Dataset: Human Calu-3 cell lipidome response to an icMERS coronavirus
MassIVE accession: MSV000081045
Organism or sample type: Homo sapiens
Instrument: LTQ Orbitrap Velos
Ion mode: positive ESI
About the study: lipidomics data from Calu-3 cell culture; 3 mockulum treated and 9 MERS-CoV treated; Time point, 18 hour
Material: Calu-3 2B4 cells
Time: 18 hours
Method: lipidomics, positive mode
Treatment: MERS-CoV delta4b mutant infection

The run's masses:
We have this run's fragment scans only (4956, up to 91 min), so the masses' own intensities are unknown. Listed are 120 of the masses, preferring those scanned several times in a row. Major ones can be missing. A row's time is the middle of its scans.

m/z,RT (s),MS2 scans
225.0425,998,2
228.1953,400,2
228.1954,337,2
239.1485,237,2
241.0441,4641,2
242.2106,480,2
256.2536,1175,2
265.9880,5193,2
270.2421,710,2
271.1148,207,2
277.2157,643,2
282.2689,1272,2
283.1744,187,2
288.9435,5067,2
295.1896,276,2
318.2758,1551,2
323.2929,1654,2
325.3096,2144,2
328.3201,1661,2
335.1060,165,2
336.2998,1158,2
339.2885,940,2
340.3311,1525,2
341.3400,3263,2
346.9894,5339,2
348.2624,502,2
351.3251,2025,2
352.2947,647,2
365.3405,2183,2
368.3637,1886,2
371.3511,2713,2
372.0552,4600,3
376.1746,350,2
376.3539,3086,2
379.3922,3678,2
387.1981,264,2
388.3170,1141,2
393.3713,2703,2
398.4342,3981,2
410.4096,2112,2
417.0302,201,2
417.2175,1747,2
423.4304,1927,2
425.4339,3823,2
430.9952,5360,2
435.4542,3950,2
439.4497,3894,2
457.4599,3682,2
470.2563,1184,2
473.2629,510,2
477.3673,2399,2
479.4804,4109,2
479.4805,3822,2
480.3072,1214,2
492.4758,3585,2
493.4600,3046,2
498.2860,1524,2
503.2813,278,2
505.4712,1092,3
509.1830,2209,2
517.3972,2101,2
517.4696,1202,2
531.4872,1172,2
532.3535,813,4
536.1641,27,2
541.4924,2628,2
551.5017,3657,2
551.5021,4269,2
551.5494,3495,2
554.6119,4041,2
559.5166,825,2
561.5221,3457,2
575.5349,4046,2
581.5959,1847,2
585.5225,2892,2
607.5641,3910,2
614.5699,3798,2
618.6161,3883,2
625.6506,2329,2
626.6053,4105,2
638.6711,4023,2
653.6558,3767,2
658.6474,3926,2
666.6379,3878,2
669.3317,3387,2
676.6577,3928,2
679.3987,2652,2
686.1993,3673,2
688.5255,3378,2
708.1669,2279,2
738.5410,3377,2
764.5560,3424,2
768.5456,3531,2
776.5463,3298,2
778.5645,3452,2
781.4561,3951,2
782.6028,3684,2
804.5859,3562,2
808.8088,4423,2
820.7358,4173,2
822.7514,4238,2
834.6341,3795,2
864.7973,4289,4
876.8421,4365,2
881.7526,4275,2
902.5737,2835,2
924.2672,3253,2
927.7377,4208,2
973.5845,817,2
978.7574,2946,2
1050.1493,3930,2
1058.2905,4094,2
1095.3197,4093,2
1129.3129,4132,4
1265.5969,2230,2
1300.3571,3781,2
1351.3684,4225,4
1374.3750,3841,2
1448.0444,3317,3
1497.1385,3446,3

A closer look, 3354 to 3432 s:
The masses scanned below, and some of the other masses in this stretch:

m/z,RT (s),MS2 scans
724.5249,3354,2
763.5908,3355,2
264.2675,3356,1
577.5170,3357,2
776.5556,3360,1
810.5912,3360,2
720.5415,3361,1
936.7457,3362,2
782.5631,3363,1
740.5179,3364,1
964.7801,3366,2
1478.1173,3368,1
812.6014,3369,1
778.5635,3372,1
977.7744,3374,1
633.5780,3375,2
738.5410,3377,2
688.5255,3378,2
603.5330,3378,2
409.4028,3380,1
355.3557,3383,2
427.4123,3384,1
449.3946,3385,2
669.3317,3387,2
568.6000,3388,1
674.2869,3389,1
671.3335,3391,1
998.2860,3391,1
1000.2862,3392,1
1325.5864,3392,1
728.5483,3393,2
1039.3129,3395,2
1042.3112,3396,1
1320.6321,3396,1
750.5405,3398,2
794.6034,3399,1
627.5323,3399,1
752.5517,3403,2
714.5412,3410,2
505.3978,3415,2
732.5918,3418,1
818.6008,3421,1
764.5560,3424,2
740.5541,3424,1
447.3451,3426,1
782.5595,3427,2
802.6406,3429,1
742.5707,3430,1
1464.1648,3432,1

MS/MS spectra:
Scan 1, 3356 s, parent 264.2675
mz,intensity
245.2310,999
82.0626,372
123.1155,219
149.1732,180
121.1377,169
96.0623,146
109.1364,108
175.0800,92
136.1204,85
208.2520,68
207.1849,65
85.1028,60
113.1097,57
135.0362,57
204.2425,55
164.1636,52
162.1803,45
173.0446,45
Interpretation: Ion formula probably C18H34N+. This ion alone may not settle the call. Some main peaks are unassigned, so the spectrum may be mixed.

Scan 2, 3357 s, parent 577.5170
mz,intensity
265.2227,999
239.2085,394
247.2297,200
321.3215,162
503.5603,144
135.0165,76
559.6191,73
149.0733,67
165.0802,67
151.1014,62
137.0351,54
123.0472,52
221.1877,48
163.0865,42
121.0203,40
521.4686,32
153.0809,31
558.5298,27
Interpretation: Ion formula C37H69O4+; adduct and structure open. This scan alone may not settle the call. Some main peaks are unassigned, so the spectrum may be mixed.

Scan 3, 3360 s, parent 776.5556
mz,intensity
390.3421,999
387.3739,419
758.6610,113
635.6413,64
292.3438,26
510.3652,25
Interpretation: Tentatively the lipid PE 40:5 (C45H80NO8P, [M+H-H2O]+). This scan alone may not settle the call.

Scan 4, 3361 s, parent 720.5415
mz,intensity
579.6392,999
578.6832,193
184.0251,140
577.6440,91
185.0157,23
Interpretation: Ion formula probably C39H77NO8P+. The selected precursor is its M+2 isotope peak.

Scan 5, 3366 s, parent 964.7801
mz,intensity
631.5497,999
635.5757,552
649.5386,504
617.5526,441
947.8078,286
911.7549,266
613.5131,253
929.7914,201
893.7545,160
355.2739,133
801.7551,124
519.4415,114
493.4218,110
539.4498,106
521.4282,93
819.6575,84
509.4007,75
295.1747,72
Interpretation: Ion formula probably C57H106NO10+.
Fragment ions: 295.1747 C13H27O7+; 509.4007 C34H53O3+; 519.4415 C33H59O4+; 617.5526 C40H73O4+; 631.5497 C37H75O7+; 649.5386 C40H73O6+; 801.7551 C49H101O7+; 911.7549 C54H103O10+ (loss of C3H3N)

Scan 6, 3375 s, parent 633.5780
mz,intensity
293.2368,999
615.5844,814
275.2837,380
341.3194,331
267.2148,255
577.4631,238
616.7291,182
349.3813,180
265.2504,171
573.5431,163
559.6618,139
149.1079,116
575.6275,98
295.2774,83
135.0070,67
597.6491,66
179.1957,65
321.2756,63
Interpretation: Ion formula probably C41H77O4+. This scan alone may not settle the call.

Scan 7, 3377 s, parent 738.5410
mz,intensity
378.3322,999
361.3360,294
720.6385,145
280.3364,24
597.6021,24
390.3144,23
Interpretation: Ion formula C42H77NO7P+; adduct and structure open. This scan alone may not settle the call. Some main peaks are unassigned, so the spectrum may be mixed.

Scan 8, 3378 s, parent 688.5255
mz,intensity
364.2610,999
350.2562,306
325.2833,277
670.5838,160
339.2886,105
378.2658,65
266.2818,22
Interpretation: C38H75NO7P+; most likely C38H74NO7P as [M+H]+. No structure assigned. This scan alone may not settle the call.
Fragment ions: 339.2886 C21H39O3+; 364.2610 C18H39NO4P+; 378.2658 C22H36NO4+

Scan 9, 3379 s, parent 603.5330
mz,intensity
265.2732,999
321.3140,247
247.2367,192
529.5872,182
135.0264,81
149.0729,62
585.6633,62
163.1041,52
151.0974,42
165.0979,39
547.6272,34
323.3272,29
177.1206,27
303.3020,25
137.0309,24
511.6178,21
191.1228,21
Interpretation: Ion formula probably C39H71O4+. Some main peaks are unassigned, so the spectrum may be mixed.

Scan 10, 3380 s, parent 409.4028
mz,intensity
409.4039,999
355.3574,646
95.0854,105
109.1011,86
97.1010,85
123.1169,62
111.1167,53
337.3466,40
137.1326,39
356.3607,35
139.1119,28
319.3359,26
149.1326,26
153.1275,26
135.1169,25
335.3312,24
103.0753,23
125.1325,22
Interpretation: Candidate ion formulas, none certain: C27H53O2+, score 0.87. The first would be C27H52O2 as [M+H]+. Under C27H53O2+: fragments: 355.3574 C23H47O2+, 337.3466 C23H45O+, 139.1119 C9H15O+, 137.1326 C10H17+, 123.1169 C9H15+, 111.1167 C8H15+, 109.1011 C8H13+, 97.1010 C7H13+, 95.0854 C7H11+.

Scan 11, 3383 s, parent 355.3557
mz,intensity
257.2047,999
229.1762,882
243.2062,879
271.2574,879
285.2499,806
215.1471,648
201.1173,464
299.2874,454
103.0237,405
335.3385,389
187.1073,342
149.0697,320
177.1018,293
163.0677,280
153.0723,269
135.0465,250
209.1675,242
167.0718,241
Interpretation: Ion formula C23H47O2+; adduct and structure open. This scan alone may not settle the call. Some main peaks are unassigned, so the spectrum may be mixed.

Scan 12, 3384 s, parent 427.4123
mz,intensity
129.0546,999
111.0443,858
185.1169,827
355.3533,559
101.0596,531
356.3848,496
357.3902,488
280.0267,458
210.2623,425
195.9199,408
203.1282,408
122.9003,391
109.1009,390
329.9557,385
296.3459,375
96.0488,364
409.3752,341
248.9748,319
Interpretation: Ion formula probably C27H55O3+. This scan alone may not settle the call.

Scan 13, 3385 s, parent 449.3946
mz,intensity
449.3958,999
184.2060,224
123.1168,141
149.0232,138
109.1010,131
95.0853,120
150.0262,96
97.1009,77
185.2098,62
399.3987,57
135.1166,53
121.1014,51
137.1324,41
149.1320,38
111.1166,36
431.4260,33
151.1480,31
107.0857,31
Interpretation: Low-mass fragments fit 151.1480 C11H19+, 149.1320 C11H17+, 137.1324 C10H17+, 135.1166 C10H15+, 123.1168 C9H15+, 121.1014 C9H13+, 111.1166 C8H15+, 109.1010 C8H13+, 107.0857 C8H11+, 97.1009 C7H13+, 95.0853 C7H11+.

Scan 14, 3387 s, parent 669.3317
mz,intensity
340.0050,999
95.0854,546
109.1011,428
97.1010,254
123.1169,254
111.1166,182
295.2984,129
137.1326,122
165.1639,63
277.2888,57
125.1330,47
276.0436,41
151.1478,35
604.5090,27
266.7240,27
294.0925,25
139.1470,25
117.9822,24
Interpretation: Low-mass fragments fit 165.1639 C12H21+, 137.1326 C10H17+, 123.1169 C9H15+, 111.1166 C8H15+, 109.1011 C8H13+, 97.1010 C7H13+, 95.0854 C7H11+.

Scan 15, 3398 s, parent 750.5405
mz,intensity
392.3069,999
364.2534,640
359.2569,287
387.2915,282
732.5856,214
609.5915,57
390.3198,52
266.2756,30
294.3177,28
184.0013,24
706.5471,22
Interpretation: Ion formula C43H77NO7P+; adduct and structure open. Class: Glycerophospholipids. This scan alone may not settle the call.
Fragment ions: 359.2569 C23H35O3+

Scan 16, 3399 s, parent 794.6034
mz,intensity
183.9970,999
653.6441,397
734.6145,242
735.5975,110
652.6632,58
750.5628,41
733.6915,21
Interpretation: Ion formula probably C46H85NO7P+. This scan alone may not settle the call. Some main peaks are unassigned, so the spectrum may be mixed.

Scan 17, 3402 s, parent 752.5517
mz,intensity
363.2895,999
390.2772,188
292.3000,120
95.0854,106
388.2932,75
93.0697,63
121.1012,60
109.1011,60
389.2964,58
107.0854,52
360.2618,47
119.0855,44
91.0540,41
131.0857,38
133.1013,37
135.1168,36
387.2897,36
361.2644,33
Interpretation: Low-mass fragments fit 121.1012 C9H13+, 109.1011 C8H13+, 107.0854 C8H11+, 95.0854 C7H11+, 93.0697 C7H9+.

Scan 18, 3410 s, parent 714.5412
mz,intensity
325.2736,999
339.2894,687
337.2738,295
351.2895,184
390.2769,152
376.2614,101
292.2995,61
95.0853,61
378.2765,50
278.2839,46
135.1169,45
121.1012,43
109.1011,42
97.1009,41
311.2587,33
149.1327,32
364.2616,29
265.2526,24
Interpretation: C40H77NO7P+; most likely C40H76NO7P as [M+H]+. No structure assigned.
Fragment ions: 95.0853 C7H11+; 97.1009 C7H13+; 109.1011 C8H13+; 121.1012 C9H13+; 135.1169 C10H15+; 278.2839 C19H36N+; 292.2995 C20H38N+; 325.2736 C20H37O3+; 337.2738 C21H37O3+; 339.2894 C21H39O3+; 351.2895 C22H39O3+; 376.2614 C19H39NO4P+; 378.2765 C19H41NO4P+; 390.2769 C20H41NO4P+

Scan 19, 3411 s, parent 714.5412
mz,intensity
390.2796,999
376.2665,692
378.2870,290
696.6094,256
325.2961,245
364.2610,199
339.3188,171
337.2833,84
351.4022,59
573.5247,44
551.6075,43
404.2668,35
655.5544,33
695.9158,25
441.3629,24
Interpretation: Ion formula probably C40H77NO7P+.

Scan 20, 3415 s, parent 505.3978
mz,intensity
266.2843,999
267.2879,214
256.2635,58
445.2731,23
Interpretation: Candidate ion formulas, none certain: C30H53N2O4+, score 0.58. The first would be C30H52N2O4 as [M+H]+. Under C30H53N2O4+: assigned ions: 266.2843 C18H36N+, 256.2635 C16H34NO+.

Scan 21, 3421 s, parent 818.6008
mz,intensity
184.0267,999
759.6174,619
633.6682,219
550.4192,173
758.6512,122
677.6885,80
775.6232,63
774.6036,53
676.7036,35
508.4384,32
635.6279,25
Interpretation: Ion formula probably C46H86NNaO7P+. This ion alone may not settle the call.

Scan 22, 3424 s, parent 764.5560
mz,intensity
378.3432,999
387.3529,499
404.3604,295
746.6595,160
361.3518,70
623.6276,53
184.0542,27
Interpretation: Ion formula C44H79NO7P+; adduct and structure open. This scan alone may not settle the call.

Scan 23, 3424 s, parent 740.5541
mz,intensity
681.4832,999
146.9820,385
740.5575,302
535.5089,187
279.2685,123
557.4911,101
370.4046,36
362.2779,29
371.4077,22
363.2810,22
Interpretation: Tentatively the lipid PC O-32:1 (C40H80NO7P, [M+Na]+).
Fragment ions: 146.9820 C2H5NaO4P+; 279.2685 C19H35O+; 681.4832 C37H71NaO7P+ (loss of C3H9N); 740.5575 C40H80NNaO7P+ (precursor)

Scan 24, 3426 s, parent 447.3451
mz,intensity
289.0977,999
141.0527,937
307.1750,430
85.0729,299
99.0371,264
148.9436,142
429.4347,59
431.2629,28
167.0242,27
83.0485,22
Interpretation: Ion formula probably C28H47O4+. This scan alone may not settle the call. Some main peaks are unassigned, so the spectrum may be mixed.

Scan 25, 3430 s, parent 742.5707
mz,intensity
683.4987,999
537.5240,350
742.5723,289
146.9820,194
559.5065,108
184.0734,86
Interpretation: C40H82NNaO7P+; most likely C40H82NO7P as [M+Na]+. No structure assigned. Class: Glycerophospholipids.
Fragment ions: 146.9820 C2H5NaO4P+; 537.5240 C35H69O3+; 683.4987 C37H73NaO7P+ (loss of C3H9N); 742.5723 C40H82NNaO7P+ (precursor)

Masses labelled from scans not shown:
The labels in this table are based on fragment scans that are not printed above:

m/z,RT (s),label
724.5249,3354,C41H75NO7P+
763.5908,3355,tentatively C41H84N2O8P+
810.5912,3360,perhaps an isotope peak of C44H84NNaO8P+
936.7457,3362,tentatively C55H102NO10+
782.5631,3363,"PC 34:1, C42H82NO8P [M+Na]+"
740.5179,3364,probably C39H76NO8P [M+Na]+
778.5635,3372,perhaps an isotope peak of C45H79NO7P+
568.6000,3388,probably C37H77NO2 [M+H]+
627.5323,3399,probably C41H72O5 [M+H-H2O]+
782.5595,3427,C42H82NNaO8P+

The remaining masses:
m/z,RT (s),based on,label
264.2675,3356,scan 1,tentatively C18H34N+ (the spectrum may be mixed)
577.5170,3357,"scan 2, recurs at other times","probably C37H69O4+ (the spectrum may be mixed) (perhaps background, or a peak's tail)"
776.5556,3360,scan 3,"tentatively PE 40:5, C45H80NO8P [M+H-H2O]+"
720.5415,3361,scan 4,perhaps an isotope peak of C39H77NO8P+
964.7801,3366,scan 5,tentatively C57H106NO10+
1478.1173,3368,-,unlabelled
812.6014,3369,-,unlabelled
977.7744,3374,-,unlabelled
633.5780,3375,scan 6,tentatively C41H77O4+
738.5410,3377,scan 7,probably C42H77NO7P+ (the spectrum may be mixed)
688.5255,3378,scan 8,probably C38H74NO7P [M+H]+
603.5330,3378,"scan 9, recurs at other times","tentatively C39H71O4+ (the spectrum may be mixed) (perhaps background, or a peak's tail)"
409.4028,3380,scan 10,unlabelled
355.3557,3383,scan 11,probably C23H47O2+ (the spectrum may be mixed)
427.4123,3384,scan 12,tentatively C27H55O3+
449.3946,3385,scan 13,unlabelled
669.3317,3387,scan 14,unlabelled
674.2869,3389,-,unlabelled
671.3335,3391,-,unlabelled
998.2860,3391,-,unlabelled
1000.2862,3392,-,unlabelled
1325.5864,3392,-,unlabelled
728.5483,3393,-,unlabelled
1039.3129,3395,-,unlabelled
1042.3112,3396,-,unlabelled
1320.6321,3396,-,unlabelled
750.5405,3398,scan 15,probably C43H77NO7P+
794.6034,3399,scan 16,tentatively C46H85NO7P+ (the spectrum may be mixed)
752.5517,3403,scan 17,unlabelled
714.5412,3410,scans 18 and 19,probably C40H76NO7P [M+H]+
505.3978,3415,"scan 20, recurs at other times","unlabelled (perhaps background, or a peak's tail)"
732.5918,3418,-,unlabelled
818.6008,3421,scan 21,tentatively C46H86NNaO7P+
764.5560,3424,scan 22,probably C44H79NO7P+
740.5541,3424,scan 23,"tentatively PC O-32:1, C40H80NO7P [M+Na]+"
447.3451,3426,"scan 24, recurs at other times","tentatively C28H47O4+ (the spectrum may be mixed) (perhaps background, or a peak's tail)"
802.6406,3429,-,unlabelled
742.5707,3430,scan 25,probably C40H82NO7P [M+Na]+
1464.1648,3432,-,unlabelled